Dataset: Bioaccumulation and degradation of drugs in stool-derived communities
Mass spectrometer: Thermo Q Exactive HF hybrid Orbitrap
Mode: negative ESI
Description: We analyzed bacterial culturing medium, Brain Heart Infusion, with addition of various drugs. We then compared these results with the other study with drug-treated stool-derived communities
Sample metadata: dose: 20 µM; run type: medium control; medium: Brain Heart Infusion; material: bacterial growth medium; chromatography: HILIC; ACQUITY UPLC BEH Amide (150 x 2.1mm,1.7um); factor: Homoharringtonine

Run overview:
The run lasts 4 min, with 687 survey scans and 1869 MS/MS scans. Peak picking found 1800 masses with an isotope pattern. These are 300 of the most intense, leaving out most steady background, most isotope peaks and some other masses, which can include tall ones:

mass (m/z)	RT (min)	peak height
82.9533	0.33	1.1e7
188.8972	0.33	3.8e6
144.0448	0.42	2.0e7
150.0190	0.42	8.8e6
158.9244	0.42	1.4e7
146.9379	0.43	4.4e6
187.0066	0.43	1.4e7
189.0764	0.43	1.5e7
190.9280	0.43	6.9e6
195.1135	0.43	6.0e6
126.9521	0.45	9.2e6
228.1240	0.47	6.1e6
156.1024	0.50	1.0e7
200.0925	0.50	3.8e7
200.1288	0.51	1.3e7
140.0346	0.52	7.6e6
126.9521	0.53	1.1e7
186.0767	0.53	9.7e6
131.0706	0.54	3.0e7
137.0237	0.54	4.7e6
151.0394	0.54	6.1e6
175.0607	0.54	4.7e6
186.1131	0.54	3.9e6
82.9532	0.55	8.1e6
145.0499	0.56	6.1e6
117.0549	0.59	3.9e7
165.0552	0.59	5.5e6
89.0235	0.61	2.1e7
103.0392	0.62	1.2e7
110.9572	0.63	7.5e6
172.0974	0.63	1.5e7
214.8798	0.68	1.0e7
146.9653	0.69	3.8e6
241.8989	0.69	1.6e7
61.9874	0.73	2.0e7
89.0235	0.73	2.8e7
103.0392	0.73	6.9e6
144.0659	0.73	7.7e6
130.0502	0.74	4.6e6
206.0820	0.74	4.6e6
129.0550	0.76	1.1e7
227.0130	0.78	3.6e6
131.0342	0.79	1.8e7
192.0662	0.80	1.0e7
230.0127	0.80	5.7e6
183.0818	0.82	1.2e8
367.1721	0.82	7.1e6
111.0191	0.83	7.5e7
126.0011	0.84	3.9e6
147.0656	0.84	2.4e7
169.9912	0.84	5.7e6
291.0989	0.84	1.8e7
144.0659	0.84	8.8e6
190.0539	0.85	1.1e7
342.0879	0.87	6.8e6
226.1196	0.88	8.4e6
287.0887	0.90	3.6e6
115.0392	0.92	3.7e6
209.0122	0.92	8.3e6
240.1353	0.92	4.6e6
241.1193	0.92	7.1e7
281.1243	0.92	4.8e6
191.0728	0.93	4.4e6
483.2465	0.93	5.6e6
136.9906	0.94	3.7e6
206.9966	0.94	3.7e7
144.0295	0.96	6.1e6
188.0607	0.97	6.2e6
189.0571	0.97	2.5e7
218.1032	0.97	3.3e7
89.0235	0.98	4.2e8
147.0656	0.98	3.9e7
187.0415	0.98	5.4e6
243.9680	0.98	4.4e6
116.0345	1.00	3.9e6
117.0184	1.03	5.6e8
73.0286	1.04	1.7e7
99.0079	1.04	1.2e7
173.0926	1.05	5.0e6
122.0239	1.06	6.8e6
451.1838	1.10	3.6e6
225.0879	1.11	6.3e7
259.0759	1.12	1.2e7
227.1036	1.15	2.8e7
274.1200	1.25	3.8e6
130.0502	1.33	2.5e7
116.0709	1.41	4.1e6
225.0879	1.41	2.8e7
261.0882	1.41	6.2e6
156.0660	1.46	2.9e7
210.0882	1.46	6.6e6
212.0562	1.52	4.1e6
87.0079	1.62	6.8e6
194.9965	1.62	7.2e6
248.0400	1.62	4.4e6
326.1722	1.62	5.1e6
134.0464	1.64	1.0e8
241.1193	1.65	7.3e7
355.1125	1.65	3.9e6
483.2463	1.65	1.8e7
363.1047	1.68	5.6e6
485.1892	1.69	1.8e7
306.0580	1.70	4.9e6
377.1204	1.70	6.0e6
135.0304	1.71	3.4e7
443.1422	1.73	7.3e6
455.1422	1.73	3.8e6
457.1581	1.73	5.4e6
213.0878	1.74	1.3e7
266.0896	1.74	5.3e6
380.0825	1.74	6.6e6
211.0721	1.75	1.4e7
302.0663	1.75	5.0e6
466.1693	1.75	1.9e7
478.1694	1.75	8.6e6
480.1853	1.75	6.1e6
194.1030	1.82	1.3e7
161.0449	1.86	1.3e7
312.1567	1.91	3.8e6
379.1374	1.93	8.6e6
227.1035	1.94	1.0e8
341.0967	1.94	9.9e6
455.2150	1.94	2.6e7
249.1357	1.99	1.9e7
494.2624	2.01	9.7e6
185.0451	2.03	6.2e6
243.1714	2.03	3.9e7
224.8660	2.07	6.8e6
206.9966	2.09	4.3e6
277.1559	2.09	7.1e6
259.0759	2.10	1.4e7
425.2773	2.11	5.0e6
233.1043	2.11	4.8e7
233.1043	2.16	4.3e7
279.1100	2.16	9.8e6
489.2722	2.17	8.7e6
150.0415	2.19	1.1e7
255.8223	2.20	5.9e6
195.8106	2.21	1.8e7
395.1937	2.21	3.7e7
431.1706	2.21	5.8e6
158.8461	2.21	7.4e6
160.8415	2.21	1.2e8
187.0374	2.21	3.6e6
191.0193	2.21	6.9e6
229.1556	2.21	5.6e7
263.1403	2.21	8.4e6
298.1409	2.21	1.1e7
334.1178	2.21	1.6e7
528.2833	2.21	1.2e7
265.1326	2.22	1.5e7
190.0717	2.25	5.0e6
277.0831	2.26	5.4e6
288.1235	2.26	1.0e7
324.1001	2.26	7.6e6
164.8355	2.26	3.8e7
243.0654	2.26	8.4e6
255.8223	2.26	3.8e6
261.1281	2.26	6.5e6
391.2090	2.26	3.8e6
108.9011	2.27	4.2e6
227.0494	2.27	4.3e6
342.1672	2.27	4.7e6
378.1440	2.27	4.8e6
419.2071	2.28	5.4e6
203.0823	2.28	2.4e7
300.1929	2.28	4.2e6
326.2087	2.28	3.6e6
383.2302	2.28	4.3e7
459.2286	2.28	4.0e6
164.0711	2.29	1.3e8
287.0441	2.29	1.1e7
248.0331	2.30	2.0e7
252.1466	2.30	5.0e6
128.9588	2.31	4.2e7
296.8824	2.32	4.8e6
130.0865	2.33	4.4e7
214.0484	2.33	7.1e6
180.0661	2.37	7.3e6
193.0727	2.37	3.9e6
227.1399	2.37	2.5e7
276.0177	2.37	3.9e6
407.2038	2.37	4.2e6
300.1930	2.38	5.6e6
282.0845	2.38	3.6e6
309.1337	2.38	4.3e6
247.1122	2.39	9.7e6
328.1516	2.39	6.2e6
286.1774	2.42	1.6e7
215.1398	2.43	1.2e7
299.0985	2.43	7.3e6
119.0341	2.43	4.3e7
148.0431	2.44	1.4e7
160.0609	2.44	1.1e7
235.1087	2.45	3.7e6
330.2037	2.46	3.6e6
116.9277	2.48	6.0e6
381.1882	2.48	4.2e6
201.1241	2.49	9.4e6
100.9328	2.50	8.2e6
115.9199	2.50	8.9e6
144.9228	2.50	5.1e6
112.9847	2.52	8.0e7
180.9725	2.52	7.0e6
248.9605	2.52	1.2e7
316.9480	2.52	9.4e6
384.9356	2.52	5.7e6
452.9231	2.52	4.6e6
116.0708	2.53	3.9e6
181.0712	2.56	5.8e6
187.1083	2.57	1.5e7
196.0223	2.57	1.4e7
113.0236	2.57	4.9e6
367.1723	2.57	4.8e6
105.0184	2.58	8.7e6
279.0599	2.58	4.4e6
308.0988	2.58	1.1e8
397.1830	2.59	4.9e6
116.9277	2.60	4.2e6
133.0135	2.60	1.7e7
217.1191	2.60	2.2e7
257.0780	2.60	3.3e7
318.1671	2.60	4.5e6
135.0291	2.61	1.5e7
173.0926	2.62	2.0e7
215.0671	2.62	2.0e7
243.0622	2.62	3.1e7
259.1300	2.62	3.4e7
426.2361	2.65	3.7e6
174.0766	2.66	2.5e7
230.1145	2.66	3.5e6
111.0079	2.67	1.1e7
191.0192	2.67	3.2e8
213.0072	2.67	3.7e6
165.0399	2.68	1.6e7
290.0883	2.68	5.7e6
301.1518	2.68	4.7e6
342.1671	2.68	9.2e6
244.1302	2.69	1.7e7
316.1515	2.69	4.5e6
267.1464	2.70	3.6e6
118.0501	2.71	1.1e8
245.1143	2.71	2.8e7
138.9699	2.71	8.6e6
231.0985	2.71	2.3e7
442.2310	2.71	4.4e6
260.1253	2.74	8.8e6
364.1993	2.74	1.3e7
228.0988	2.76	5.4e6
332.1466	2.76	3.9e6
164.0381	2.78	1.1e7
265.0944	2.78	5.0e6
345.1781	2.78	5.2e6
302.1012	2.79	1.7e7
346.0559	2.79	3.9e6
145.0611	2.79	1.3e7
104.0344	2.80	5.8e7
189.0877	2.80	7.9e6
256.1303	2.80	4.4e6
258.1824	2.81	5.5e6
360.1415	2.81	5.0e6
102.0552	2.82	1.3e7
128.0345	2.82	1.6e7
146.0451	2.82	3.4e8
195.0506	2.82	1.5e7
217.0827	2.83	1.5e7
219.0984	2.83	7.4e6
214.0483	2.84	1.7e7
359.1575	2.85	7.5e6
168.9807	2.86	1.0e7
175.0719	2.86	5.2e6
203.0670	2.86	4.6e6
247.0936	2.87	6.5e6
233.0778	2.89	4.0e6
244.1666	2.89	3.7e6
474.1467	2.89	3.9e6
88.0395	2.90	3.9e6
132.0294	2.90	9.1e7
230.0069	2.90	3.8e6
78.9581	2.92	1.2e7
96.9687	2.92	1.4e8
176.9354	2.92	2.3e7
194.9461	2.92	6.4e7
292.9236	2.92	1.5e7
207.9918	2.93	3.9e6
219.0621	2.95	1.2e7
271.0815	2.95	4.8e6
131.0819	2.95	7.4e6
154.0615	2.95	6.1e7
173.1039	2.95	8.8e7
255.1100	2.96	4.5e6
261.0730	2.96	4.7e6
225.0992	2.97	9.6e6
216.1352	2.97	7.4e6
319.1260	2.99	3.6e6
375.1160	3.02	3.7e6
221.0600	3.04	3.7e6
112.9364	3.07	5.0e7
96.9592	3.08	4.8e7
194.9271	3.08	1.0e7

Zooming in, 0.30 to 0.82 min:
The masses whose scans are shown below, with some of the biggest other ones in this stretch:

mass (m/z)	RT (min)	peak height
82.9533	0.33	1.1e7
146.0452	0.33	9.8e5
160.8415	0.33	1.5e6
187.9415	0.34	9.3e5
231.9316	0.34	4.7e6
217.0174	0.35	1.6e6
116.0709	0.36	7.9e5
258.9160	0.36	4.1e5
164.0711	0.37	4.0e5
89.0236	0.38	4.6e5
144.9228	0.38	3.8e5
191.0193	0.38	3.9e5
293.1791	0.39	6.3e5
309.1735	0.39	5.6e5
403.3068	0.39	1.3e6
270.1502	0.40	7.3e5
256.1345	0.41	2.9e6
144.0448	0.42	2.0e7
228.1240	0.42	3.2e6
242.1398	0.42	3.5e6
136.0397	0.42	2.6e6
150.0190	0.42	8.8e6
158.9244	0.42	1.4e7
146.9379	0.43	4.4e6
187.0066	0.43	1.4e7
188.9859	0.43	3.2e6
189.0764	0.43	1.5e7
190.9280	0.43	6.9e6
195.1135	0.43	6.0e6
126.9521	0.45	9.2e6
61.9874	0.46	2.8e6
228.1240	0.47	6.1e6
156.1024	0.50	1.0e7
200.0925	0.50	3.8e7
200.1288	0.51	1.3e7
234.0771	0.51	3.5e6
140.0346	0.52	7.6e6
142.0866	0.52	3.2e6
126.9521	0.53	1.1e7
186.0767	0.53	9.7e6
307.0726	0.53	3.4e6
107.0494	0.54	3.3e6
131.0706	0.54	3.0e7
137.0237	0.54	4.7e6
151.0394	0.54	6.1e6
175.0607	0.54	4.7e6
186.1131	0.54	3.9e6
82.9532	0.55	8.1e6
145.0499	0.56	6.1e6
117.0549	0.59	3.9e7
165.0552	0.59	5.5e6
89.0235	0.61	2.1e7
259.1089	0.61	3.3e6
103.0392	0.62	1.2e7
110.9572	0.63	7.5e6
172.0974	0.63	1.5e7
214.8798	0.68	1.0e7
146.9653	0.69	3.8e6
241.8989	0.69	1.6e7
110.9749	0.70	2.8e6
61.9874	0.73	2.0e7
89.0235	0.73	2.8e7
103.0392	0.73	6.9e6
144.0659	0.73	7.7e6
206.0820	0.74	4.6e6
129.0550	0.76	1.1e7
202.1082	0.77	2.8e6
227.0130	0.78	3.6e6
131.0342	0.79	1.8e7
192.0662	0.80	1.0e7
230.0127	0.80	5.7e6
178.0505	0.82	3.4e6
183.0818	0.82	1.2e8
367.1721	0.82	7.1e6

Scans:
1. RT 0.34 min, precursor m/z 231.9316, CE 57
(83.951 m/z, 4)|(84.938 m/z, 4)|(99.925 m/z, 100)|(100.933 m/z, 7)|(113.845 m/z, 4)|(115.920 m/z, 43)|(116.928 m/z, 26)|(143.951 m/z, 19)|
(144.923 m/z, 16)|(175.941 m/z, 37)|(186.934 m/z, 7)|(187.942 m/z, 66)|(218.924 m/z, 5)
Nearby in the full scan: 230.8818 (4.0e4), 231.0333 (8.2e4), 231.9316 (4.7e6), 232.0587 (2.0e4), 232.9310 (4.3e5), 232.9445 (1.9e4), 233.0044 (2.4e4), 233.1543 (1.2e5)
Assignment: Reads as inorganic or metal-containing ion. Estimated probability 0.80.

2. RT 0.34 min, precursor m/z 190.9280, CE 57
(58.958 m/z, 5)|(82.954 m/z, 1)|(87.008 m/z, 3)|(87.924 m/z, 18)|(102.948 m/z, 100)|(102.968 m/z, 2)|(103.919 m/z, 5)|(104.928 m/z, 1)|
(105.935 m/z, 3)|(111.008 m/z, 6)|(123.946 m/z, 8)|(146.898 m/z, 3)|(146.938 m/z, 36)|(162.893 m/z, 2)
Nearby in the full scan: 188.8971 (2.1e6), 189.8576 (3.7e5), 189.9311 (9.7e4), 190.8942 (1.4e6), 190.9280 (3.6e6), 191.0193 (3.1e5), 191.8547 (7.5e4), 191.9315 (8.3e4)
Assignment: Reads as inorganic or metal-containing ion. Estimated probability 0.80.

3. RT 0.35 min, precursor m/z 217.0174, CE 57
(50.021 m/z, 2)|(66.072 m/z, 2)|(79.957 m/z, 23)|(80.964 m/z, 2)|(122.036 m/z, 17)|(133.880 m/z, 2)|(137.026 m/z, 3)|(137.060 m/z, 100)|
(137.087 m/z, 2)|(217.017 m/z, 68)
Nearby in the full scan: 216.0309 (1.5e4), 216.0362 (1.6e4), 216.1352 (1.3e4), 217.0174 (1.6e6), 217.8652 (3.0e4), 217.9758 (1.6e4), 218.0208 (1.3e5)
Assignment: C8H9O5S-; most likely C8H10O5S as [M-H]-. No structure assigned. Estimated probability 0.87.
Ranked candidates for C8H10O5S [M-H]-: 2-methoxy-4-methylphenol sulfate, COc1cc(C)ccc1OS(=O)(=O)O 0.39 | other 0.61

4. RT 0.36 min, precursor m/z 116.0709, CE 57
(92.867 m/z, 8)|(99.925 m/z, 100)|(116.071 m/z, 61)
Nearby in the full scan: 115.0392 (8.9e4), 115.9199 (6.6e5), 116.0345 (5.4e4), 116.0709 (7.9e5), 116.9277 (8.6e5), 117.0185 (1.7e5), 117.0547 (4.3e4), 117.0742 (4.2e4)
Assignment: Composition C5H10NO2-; not identified further. A better scan would help confirm this.

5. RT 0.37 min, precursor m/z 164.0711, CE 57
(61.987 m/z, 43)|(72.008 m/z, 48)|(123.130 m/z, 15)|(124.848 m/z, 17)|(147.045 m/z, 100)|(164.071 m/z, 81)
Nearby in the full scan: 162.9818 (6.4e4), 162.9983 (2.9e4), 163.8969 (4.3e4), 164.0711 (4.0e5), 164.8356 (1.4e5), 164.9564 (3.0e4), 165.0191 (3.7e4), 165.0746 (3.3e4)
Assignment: Composition C9H10NO2-; not identified further. Estimated probability 0.93.

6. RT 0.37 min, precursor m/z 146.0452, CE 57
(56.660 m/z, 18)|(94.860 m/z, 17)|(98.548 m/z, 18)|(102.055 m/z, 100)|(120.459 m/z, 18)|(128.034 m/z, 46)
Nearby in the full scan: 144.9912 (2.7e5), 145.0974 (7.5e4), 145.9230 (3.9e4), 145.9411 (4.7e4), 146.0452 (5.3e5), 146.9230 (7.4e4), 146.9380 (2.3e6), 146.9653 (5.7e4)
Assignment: Losses from the precursor: H2O to 128.034, CO2 to 102.055. Fragment formulas: 128.034 C5H6NO3-, 102.055 C4H8NO2-. C5H8NO4-; most likely C5H9NO4 as [M-H]-. No structure assigned. Estimated probability 0.97.
Ranked candidates for C5H9NO4 [M-H]-: glutamic acid, NC(CCC(=O)O)C(=O)O 0.41 | threo-beta-Methylaspartic acid, CC(C(=O)O)C(N)C(=O)O 0.11 | 5-amino-4-hydroxy-5-oxopentanoic acid, NC(=O)C(O)CCC(=O)O (in silico) 0.03 | other 0.45

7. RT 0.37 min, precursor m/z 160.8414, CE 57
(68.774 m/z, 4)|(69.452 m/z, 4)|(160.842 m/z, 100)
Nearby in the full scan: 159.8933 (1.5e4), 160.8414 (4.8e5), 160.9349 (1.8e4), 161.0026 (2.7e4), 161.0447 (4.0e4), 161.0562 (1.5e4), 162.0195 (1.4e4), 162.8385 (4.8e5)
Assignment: Reads as inorganic or metal-containing ion. A better scan would help confirm this. Estimated probability 0.77.

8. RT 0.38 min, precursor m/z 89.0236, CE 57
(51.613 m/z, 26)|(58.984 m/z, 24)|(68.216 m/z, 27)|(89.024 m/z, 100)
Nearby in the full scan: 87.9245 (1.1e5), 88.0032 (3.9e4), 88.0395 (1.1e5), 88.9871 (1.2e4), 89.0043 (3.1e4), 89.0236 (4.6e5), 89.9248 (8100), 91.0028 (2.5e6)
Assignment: Tentative composition C3H5O3-. Possibly formed in the source.

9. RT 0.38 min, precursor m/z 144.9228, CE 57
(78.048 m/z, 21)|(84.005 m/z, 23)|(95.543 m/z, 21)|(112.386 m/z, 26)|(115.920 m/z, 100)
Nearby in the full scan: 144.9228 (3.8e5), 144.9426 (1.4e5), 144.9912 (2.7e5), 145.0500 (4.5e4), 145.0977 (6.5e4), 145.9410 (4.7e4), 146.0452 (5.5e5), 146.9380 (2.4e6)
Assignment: Reads as inorganic or metal-containing ion. A better scan would help confirm this. Estimated probability 0.78. The spectrum may be mixed.

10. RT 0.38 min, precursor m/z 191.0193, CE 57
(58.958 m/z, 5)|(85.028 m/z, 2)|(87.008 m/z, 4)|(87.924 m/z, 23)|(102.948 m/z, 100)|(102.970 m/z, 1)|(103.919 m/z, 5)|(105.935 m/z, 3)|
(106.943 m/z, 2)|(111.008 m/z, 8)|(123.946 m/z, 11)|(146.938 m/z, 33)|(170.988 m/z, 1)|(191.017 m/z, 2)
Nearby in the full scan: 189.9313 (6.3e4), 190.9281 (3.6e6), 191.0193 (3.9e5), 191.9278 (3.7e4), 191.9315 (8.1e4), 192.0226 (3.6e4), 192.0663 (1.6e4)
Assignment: Composition C6H7O7-; not identified further. Much of the strong signal is not assigned to this ion. The spectrum may be mixed.

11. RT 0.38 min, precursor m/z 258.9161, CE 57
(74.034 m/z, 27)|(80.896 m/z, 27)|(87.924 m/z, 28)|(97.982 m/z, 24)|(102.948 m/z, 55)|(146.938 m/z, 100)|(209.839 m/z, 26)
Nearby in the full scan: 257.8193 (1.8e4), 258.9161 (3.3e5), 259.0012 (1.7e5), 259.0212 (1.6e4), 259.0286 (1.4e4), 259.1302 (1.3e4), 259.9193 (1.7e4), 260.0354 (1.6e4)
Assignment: Reads as inorganic or metal-containing ion. Estimated probability 0.80.

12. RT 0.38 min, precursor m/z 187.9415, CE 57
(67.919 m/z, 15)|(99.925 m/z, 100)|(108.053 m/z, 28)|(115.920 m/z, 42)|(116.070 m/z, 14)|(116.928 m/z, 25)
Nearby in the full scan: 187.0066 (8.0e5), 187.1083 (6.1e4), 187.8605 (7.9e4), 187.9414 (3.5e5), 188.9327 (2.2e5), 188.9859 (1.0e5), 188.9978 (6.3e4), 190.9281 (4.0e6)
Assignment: Reads as inorganic or metal-containing ion. Estimated probability 0.80.

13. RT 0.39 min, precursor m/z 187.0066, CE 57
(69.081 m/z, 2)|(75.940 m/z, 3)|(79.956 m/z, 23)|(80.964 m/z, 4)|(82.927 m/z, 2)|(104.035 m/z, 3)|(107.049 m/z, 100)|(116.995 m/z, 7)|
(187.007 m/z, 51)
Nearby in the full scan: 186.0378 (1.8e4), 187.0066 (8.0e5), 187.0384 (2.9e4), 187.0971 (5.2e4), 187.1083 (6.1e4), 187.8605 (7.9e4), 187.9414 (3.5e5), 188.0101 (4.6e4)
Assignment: Losses from the precursor: SO3 to 107.049. [M-H]- of C7H8O4S, probably p-Cresol sulfate, Cc1ccc(OS(=O)(=O)O)cc1. Estimated probability 0.73.
Ranked candidates for C7H8O4S [M-H]-: p-Cresol sulfate, Cc1ccc(OS(=O)(=O)O)cc1 0.73 | o-cresol sulfate, Cc1ccccc1OS(=O)(=O)O 0.05 | other 0.22

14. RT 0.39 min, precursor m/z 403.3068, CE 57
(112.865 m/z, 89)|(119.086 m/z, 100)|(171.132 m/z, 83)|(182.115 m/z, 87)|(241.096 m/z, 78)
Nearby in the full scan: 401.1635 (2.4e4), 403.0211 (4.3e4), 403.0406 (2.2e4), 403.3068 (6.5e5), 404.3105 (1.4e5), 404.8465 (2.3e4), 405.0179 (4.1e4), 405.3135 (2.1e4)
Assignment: Tentative composition C22H43O6-. Much of the strong signal is not assigned to this ion.

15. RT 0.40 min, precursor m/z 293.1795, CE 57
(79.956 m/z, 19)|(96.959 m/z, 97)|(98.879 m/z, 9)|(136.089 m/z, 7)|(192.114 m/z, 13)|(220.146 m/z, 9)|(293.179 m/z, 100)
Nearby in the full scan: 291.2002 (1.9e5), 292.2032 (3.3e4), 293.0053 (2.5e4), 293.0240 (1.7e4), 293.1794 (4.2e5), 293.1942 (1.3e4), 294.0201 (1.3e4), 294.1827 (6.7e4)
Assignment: Tentatively Myristyl sulfate, CCCCCCCCCCCCCCOS(=O)(=O)O or a related isomer (C14H30O4S, [M-H]-). Estimated probability 0.53.

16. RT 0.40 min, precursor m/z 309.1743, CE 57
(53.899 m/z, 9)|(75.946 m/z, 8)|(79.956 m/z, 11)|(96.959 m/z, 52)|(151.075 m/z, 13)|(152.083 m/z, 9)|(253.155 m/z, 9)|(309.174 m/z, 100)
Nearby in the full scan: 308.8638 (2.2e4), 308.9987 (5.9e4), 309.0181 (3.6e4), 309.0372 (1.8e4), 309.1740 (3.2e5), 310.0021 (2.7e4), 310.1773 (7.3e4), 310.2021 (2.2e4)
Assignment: Tentative composition C14H29O5S-. Another ion of the same compound would help confirm this. Estimated probability 0.63.

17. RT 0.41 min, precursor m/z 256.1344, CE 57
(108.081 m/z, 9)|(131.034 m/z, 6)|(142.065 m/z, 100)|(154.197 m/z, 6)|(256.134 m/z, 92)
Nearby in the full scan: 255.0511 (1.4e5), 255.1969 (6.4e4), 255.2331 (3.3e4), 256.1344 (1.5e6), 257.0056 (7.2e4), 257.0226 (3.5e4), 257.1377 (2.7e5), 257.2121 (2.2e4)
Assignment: Peaks explained: 142.065 C10H8N-, 108.081 C7H10N-. C16H18NO2-; most likely C16H19NO2 as [M-H]-. No structure assigned. Estimated probability 0.73.

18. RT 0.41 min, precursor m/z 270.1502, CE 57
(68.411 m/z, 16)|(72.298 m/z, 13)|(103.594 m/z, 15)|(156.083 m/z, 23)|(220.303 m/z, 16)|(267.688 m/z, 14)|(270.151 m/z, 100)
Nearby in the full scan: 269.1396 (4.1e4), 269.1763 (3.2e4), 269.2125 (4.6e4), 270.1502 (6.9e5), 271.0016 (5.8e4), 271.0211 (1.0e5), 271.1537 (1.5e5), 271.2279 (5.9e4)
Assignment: Tentative composition C17H20NO2-. A better scan would help confirm this.

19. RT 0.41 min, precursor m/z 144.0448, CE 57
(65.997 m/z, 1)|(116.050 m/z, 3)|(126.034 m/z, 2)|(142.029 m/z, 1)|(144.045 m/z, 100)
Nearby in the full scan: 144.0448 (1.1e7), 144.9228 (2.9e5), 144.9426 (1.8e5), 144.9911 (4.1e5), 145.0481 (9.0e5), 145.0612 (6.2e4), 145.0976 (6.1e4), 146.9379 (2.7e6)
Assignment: Peaks explained: 116.050 C8H6N-, 65.997 C3NO-. C9H6NO-; most likely C9H7NO as [M-H]-. No structure assigned. Estimated probability 1.00.

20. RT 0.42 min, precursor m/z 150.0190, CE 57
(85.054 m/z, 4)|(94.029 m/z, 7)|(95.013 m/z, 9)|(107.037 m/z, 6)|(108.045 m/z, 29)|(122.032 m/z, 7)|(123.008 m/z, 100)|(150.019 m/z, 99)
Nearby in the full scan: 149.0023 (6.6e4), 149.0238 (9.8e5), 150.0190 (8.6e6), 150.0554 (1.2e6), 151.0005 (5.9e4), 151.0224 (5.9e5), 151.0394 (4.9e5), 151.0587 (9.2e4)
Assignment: Losses from the precursor: HCN to 123.008. Assigned ions: 95.013 C5H3O2-, 94.029 C5H4NO-. Tentative composition C7H4NO3-. Estimated probability 0.52.
Ranked candidates for C7H5NO3 [M-H]-: N-(3,6-dioxocyclohexa-1,4-dien-1-yl)formamide, O=CNC1=CC(=O)C=CC1=O 0.07 | 1,3-benzoxazole-4,7-diol, Oc1ccc(O)c2ocnc12 0.06 | O=CNC1=CC(=O)C(=O)C=C1 (in silico) 0.05 | 1,3-benzoxazole-6,7-diol, Oc1ccc2ncoc2c1O 0.03 | other 0.79

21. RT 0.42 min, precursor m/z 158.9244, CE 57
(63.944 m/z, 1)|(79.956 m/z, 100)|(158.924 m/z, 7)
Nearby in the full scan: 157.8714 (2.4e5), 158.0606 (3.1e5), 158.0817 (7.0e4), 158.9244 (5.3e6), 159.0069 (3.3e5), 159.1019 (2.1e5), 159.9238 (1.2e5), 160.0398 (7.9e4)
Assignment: [M-H]- of CH4O3S3, probably (sulfodisulfanyl)methane, CSSS(=O)(=O)O. Estimated probability 0.74.
Ranked candidates for CH4O3S3 [M-H]-: (sulfodisulfanyl)methane, CSSS(=O)(=O)O 0.74 | other 0.26

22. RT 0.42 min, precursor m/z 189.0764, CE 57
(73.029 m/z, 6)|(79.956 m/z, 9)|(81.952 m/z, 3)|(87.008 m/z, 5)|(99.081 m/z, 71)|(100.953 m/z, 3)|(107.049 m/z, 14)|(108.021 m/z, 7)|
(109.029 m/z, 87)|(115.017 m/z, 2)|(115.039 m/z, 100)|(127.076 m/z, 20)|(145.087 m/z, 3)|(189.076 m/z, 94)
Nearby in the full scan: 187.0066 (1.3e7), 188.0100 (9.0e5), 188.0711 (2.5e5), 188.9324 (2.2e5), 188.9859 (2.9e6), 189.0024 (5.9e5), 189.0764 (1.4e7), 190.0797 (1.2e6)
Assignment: Assigned ions: 115.039 C5H7O3-, 109.029 C6H5O2-. Composition C8H13O5-; not identified further. Estimated probability 1.00.

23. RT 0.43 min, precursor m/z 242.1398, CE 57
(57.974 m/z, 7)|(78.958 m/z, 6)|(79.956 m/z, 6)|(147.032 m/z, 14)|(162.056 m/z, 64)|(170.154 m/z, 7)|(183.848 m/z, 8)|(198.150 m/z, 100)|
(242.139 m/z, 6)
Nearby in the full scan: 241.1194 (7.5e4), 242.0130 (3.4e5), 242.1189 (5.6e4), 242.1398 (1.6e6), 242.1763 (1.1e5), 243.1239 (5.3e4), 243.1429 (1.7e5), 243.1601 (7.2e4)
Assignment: Losses from the precursor: CO2 to 198.150. Tentative composition C12H20NO4-. Estimated probability 0.56.

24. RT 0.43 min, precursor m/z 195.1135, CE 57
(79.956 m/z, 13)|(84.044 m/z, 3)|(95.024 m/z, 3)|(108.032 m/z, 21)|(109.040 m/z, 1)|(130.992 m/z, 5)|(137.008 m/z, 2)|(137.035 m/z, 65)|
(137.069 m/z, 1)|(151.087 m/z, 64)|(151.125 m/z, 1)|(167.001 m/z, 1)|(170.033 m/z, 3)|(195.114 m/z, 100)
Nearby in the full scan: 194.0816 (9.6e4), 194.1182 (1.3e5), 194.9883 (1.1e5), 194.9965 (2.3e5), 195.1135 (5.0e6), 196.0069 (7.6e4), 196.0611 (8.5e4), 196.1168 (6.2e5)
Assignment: C10H15N2O2-; most likely C10H16N2O2 as [M-H]-. No structure assigned. Estimated probability 0.98.
Ranked candidates for C10H16N2O2 [M-H]-: CC(C)Cc1ncc(C(C)O)[nH]c1=O (in silico) 0.13 | CCC(C)c1ncc(C(C)O)[nH]c1=O (in silico) 0.05 | CC(C)Cc1cnc(C(C)O)c(=O)[nH]1 (in silico) 0.04 | other 0.78

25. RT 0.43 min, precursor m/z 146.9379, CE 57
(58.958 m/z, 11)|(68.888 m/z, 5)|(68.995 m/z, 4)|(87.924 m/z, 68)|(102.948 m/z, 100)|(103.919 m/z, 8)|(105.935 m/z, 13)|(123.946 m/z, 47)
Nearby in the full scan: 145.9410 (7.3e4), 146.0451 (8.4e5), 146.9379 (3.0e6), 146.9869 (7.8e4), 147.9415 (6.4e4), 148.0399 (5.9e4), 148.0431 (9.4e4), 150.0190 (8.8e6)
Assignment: Likely iron adduct ion: FeC2H3O4-. Estimated probability 0.96.

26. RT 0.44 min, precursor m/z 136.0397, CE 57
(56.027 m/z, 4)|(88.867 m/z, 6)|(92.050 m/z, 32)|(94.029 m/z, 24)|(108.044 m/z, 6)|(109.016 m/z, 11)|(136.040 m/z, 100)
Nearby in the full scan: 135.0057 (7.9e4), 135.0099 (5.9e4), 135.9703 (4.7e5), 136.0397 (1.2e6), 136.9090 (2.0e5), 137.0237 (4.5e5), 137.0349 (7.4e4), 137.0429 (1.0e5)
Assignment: C7H6NO2-; most likely C7H7NO2 as [M-H]-. No structure assigned. Estimated probability 0.82.
Ranked candidates for C7H7NO2 [M-H]-: 3-Pyridylacetic acid, O=C(O)Cc1cccnc1 0.35 | 2-Pyridylacetic acid, O=C(O)Cc1ccccn1 0.08 | other 0.57

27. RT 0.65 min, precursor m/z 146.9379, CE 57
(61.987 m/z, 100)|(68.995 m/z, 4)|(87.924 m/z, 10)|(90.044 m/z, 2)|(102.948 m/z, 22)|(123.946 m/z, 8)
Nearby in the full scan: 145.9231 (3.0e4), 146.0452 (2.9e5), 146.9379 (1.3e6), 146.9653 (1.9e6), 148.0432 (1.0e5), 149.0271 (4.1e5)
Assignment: Reads as inorganic or metal-containing ion. Estimated probability 0.80. The spectrum may be mixed.

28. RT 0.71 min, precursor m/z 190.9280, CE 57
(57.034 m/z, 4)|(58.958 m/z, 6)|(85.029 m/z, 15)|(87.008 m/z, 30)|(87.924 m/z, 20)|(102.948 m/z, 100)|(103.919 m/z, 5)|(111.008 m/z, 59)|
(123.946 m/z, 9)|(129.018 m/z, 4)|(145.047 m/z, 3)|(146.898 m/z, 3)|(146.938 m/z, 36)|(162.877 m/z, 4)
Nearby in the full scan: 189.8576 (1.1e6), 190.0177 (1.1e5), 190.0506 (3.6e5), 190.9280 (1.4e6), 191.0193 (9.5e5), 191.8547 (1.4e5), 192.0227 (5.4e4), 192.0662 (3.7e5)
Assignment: Reads as inorganic or metal-containing ion. Estimated probability 0.80.

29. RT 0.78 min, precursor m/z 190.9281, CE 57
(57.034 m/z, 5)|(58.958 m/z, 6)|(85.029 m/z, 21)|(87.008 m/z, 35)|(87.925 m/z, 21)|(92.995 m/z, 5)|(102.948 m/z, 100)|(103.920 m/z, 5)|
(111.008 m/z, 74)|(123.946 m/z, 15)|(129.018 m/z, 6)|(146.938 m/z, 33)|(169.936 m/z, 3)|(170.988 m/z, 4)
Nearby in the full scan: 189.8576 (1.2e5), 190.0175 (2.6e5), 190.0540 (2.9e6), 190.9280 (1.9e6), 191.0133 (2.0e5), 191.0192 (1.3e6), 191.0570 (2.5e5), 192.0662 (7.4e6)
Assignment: Reads as inorganic or metal-containing ion. Estimated probability 0.80.

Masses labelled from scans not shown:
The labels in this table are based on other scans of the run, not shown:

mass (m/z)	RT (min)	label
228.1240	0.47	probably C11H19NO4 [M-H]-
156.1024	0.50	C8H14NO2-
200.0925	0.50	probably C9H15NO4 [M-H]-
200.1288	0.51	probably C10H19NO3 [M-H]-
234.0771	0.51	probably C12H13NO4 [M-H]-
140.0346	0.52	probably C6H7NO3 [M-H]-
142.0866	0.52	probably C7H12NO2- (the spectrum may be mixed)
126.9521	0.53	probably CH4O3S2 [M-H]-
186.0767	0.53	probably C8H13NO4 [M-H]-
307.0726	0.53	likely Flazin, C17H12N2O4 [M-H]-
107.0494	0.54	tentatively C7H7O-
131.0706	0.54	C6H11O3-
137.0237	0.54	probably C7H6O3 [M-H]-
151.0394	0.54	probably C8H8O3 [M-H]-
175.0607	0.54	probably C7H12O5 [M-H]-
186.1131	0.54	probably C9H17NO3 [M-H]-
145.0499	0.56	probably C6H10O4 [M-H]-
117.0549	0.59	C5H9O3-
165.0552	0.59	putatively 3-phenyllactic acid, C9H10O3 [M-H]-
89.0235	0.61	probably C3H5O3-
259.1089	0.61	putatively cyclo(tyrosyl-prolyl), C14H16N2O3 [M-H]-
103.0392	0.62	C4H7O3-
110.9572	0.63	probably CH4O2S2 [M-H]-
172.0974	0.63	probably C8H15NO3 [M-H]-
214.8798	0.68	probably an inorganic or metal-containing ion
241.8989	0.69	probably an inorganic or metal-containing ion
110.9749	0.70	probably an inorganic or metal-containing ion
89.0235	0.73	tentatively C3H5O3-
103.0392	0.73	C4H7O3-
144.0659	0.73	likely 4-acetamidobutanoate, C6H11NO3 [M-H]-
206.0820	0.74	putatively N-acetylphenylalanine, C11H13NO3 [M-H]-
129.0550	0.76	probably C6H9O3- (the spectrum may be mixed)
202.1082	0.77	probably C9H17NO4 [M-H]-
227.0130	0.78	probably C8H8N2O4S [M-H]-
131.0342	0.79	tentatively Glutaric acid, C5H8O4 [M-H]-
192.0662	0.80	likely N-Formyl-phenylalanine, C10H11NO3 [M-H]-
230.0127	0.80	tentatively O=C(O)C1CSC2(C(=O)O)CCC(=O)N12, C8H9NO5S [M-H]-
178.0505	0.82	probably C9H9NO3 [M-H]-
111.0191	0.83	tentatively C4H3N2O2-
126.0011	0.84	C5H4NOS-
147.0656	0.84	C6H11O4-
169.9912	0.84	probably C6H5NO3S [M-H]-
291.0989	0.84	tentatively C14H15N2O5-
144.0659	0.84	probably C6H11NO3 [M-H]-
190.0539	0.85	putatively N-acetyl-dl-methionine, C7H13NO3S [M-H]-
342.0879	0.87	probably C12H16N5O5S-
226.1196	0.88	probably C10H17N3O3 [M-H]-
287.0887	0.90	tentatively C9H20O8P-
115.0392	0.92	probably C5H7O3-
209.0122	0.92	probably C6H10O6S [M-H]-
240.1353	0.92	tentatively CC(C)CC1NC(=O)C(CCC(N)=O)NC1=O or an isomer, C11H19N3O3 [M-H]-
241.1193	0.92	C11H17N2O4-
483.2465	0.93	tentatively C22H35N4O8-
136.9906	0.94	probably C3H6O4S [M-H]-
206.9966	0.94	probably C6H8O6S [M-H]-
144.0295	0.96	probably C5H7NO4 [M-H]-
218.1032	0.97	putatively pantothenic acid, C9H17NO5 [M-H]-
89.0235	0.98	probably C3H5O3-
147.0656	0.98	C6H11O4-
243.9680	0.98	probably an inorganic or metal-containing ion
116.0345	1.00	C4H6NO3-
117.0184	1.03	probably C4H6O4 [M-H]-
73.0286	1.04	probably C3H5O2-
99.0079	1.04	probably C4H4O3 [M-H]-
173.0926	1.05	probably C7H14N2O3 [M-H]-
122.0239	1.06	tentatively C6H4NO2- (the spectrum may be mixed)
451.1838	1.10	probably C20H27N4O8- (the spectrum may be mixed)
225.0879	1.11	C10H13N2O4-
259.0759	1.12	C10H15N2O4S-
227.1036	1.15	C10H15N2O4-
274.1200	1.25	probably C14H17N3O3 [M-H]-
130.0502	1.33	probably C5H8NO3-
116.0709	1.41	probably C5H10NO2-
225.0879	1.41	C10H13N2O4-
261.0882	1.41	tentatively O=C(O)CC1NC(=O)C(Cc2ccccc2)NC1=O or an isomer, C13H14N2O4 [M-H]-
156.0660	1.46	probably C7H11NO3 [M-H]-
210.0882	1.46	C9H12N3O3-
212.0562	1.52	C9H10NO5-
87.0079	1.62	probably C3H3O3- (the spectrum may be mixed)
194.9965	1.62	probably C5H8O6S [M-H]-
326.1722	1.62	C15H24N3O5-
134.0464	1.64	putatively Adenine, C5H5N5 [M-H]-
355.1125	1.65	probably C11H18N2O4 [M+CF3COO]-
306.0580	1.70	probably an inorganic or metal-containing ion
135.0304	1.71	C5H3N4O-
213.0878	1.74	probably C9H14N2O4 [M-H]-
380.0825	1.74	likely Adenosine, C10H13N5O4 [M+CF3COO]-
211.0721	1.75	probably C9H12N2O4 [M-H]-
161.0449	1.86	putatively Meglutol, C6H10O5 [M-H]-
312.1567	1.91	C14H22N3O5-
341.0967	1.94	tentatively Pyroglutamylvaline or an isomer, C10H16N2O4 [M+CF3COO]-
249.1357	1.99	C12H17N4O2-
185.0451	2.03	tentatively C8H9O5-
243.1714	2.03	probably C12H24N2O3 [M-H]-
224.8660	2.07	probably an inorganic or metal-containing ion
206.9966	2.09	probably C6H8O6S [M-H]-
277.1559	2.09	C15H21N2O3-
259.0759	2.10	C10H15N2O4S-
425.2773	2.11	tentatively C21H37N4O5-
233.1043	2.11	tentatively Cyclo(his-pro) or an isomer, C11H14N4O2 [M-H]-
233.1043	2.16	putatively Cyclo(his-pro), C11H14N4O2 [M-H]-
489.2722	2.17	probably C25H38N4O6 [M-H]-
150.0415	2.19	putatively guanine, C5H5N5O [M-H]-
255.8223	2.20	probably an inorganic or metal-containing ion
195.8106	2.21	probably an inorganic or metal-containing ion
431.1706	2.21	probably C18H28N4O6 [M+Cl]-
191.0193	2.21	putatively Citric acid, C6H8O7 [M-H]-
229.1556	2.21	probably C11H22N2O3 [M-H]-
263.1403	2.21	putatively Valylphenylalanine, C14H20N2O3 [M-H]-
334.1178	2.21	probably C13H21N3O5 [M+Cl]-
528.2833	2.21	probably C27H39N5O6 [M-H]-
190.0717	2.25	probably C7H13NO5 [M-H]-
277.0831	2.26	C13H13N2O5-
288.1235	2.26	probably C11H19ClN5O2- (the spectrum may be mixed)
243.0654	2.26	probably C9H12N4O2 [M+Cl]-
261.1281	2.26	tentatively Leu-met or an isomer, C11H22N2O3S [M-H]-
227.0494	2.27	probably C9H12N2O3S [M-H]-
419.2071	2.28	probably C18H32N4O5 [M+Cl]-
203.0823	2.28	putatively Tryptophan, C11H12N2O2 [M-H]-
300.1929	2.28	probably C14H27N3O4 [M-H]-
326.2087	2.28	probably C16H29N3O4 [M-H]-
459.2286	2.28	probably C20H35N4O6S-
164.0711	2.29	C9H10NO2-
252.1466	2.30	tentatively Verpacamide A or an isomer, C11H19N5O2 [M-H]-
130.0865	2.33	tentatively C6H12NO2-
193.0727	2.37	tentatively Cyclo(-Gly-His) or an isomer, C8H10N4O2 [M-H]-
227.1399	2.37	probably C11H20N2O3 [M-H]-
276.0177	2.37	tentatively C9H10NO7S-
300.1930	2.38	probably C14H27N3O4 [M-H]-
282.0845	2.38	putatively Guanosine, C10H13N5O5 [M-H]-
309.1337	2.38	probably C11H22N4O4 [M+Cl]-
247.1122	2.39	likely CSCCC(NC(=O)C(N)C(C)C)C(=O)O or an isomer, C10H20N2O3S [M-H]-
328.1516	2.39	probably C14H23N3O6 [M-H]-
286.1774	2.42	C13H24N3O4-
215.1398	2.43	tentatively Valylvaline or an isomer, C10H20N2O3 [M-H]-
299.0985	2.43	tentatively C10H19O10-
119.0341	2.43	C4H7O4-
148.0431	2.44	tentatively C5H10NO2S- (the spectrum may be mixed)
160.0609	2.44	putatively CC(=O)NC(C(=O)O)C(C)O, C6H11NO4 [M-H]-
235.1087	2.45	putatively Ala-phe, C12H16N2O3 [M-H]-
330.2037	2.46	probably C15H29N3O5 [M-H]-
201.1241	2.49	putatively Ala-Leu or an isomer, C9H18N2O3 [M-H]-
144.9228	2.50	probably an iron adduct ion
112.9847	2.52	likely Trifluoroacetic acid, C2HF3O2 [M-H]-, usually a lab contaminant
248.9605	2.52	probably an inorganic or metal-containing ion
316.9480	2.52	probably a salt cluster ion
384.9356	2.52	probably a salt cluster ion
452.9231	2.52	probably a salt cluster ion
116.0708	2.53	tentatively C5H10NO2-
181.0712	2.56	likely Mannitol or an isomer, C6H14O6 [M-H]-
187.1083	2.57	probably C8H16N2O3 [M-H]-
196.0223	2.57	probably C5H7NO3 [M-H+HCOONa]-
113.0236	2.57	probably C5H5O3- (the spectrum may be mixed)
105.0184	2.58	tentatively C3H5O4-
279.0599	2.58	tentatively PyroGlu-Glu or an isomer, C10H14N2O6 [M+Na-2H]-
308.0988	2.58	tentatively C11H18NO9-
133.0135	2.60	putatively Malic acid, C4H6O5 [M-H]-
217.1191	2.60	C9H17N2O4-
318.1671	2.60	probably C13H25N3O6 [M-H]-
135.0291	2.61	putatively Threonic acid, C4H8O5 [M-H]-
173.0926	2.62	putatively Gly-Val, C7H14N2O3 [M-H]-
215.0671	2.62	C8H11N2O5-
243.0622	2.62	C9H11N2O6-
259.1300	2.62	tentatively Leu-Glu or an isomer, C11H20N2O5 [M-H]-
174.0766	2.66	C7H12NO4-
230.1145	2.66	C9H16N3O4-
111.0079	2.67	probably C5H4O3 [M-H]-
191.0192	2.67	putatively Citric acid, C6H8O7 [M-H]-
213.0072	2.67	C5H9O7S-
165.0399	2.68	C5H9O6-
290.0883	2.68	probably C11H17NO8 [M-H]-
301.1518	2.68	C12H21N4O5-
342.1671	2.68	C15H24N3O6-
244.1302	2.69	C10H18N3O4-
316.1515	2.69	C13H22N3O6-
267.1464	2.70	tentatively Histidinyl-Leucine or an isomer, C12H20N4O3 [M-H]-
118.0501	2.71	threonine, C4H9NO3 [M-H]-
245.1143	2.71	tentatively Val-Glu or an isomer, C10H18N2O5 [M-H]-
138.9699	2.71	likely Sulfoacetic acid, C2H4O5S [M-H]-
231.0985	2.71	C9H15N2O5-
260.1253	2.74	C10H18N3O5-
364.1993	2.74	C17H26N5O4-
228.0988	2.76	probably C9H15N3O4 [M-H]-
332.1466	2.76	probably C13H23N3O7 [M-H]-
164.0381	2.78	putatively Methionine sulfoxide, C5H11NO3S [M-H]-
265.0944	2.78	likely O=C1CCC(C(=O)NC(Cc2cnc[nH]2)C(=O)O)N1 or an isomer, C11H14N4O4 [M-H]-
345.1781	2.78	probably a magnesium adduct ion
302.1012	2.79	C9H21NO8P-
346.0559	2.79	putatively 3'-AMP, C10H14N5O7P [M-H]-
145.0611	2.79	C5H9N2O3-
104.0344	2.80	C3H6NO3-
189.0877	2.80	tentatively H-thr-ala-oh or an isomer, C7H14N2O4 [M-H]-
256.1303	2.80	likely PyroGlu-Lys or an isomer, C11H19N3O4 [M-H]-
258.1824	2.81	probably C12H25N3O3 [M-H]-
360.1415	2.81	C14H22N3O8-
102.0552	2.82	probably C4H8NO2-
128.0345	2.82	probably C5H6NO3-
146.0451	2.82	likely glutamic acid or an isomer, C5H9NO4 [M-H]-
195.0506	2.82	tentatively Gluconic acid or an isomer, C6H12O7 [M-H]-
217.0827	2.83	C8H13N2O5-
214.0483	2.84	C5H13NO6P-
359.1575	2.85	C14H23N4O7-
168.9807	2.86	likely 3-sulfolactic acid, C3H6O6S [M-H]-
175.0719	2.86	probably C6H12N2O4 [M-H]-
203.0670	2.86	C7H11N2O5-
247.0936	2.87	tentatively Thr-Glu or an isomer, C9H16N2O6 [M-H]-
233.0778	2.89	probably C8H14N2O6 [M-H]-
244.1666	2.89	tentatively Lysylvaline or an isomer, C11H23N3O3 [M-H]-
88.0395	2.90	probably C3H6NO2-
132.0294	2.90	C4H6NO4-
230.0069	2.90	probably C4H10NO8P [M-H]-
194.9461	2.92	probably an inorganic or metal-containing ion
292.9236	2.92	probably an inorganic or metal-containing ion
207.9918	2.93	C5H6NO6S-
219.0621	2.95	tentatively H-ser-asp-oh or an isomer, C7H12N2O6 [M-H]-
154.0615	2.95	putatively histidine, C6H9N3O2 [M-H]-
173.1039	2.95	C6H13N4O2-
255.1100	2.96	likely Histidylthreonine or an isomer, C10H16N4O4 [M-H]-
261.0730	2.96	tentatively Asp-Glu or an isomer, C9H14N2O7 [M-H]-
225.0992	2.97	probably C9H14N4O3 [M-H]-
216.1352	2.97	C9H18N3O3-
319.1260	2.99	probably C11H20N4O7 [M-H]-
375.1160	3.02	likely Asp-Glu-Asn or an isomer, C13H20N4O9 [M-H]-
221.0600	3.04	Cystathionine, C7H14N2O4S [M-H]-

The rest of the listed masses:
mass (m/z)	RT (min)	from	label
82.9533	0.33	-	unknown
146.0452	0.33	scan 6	probably C5H9NO4 [M-H]-
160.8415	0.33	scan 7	probably an inorganic or metal-containing ion
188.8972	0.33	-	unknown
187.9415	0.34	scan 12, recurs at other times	probably an inorganic or metal-containing ion (perhaps background, or a peak's tail)
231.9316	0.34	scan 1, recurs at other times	probably an inorganic or metal-containing ion (perhaps background, or a peak's tail)
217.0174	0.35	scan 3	probably C8H10O5S [M-H]-
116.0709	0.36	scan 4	probably C5H10NO2-
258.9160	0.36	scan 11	probably an inorganic or metal-containing ion
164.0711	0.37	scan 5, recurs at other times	C9H10NO2- (perhaps background, or a peak's tail)
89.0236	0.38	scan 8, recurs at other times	tentatively C3H5O3- (perhaps background, or a peak's tail)
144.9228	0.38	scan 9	probably an inorganic or metal-containing ion
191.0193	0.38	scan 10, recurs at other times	probably C6H7O7- (the spectrum may be mixed) (perhaps background, or a peak's tail)
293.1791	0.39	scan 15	tentatively Myristyl sulfate or an isomer, C14H30O4S [M-H]-, usually a lab contaminant
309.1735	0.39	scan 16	tentatively C14H29O5S-
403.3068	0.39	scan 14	tentatively C22H43O6- (the spectrum may be mixed)
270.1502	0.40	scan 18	tentatively C17H20NO2-
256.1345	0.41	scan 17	probably C16H19NO2 [M-H]-
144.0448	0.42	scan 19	probably C9H7NO [M-H]-
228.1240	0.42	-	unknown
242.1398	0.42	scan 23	tentatively C12H20NO4-
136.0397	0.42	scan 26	probably C7H7NO2 [M-H]-
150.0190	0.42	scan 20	tentatively C7H4NO3-
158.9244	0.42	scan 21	likely (sulfodisulfanyl)methane, CH4O3S3 [M-H]-
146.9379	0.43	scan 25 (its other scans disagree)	probably an iron adduct ion
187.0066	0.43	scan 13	likely p-Cresol sulfate, C7H8O4S [M-H]-
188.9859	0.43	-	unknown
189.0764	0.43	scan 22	C8H13O5-
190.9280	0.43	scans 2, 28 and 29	probably an inorganic or metal-containing ion
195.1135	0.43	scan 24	probably C10H16N2O2 [M-H]-
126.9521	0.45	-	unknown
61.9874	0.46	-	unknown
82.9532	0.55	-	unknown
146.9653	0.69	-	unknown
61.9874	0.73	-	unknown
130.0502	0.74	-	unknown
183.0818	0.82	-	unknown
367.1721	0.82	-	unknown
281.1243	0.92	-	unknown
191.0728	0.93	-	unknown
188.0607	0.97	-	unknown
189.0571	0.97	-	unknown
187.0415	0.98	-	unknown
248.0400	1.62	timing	probably [M+CF3COO]- of the molecule that gives 134.0464 (putatively Adenine)
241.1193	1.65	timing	probably [M-H]- of the molecule that gives 355.1125 (C11H18N2O4)
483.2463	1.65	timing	probably [2M-H]- of the molecule that gives 355.1125 (C11H18N2O4)
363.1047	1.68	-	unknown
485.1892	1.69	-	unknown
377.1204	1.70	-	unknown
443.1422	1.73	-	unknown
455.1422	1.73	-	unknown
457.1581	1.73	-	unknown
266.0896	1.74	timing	probably [M-H]- of the molecule that gives 380.0825 (likely Adenosine)
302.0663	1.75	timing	probably [M+Cl]- of the molecule that gives 380.0825 (likely Adenosine)
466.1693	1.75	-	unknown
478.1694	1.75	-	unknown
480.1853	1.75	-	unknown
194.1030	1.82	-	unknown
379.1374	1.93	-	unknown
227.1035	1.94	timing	probably [M-H]- of the molecule that gives 341.0967 (tentatively Pyroglutamylvaline or an isomer)
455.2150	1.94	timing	probably [2M-H]- of the molecule that gives 341.0967 (tentatively Pyroglutamylvaline or an isomer)
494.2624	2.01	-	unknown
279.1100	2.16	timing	probably [M+HCOO]- of the molecule that gives 233.1043 (putatively Cyclo(his-pro))
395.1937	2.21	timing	probably [M-H]- of the molecule that gives 431.1706 (C18H28N4O6)
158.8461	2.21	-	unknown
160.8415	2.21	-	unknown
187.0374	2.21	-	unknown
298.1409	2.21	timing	probably [M-H]- of the molecule that gives 334.1178 (C13H21N3O5)
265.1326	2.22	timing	probably [M+Cl]- of the molecule that gives 229.1556 (C11H22N2O3)
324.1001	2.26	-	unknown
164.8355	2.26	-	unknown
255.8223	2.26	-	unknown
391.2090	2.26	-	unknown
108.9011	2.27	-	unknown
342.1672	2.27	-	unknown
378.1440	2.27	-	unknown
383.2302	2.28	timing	probably [M-H]- of the molecule that gives 419.2071 (C18H32N4O5)
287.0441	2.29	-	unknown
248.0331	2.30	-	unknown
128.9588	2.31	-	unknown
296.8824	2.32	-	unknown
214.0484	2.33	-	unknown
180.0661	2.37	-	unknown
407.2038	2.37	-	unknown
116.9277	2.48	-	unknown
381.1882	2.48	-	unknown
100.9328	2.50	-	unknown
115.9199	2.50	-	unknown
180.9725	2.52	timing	probably [M-H+HCOONa]- of the molecule that gives 112.9847 (likely Trifluoroacetic acid), usually a lab contaminant
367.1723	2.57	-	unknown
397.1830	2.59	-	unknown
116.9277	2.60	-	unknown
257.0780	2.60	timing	probably [M-H]- of the molecule that gives 279.0599 (tentatively PyroGlu-Glu or an isomer)
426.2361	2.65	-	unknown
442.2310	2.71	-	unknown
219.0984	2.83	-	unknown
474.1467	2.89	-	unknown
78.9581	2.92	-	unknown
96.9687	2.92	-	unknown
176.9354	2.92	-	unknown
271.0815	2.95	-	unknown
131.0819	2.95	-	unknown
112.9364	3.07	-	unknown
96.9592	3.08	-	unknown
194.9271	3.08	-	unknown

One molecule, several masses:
- At 1.64 min, 2 masses probably come from one molecule, putatively Adenine (C5H5N5): 134.0464 [M-H]- and 248.0400 [M+CF3COO]-.
- At 1.65 min, 3 masses probably come from one molecule, C11H18N2O4: 355.1125 [M+CF3COO]-, 241.1193 [M-H]- and 483.2463 [2M-H]-.
- At 1.74 min, 3 masses probably come from one molecule, likely Adenosine (C10H13N5O4): 380.0825 [M+CF3COO]-, 266.0896 [M-H]- and 302.0663 [M+Cl]-.
- At 1.94 min, 3 masses probably come from one molecule, tentatively Pyroglutamylvaline or an isomer (C10H16N2O4): 341.0967 [M+CF3COO]-, 227.1035 [M-H]- and 455.2150 [2M-H]-.
- At 2.16 min, 2 masses probably come from one molecule, putatively Cyclo(his-pro) (C11H14N4O2): 233.1043 [M-H]- and 279.1100 [M+HCOO]-.
- At 2.21 min, 2 masses probably come from one molecule, C18H28N4O6: 431.1706 [M+Cl]- and 395.1937 [M-H]-.
- At 2.21 min, 2 masses probably come from one molecule, C11H22N2O3: 229.1556 [M-H]- and 265.1326 [M+Cl]-.
- At 2.21 min, 2 masses probably come from one molecule, C13H21N3O5: 334.1178 [M+Cl]- and 298.1409 [M-H]-.
- At 2.28 min, 2 masses probably come from one molecule, C18H32N4O5: 419.2071 [M+Cl]- and 383.2302 [M-H]-.
- At 2.52 min, 2 masses probably come from one molecule, likely Trifluoroacetic acid (C2HF3O2), usually a lab contaminant: 112.9847 [M-H]- and 180.9725 [M-H+HCOONa]-.
- At 2.58 min, 2 masses probably come from one molecule, tentatively PyroGlu-Glu or an isomer (C10H14N2O6): 279.0599 [M+Na-2H]- and 257.0780 [M-H]-.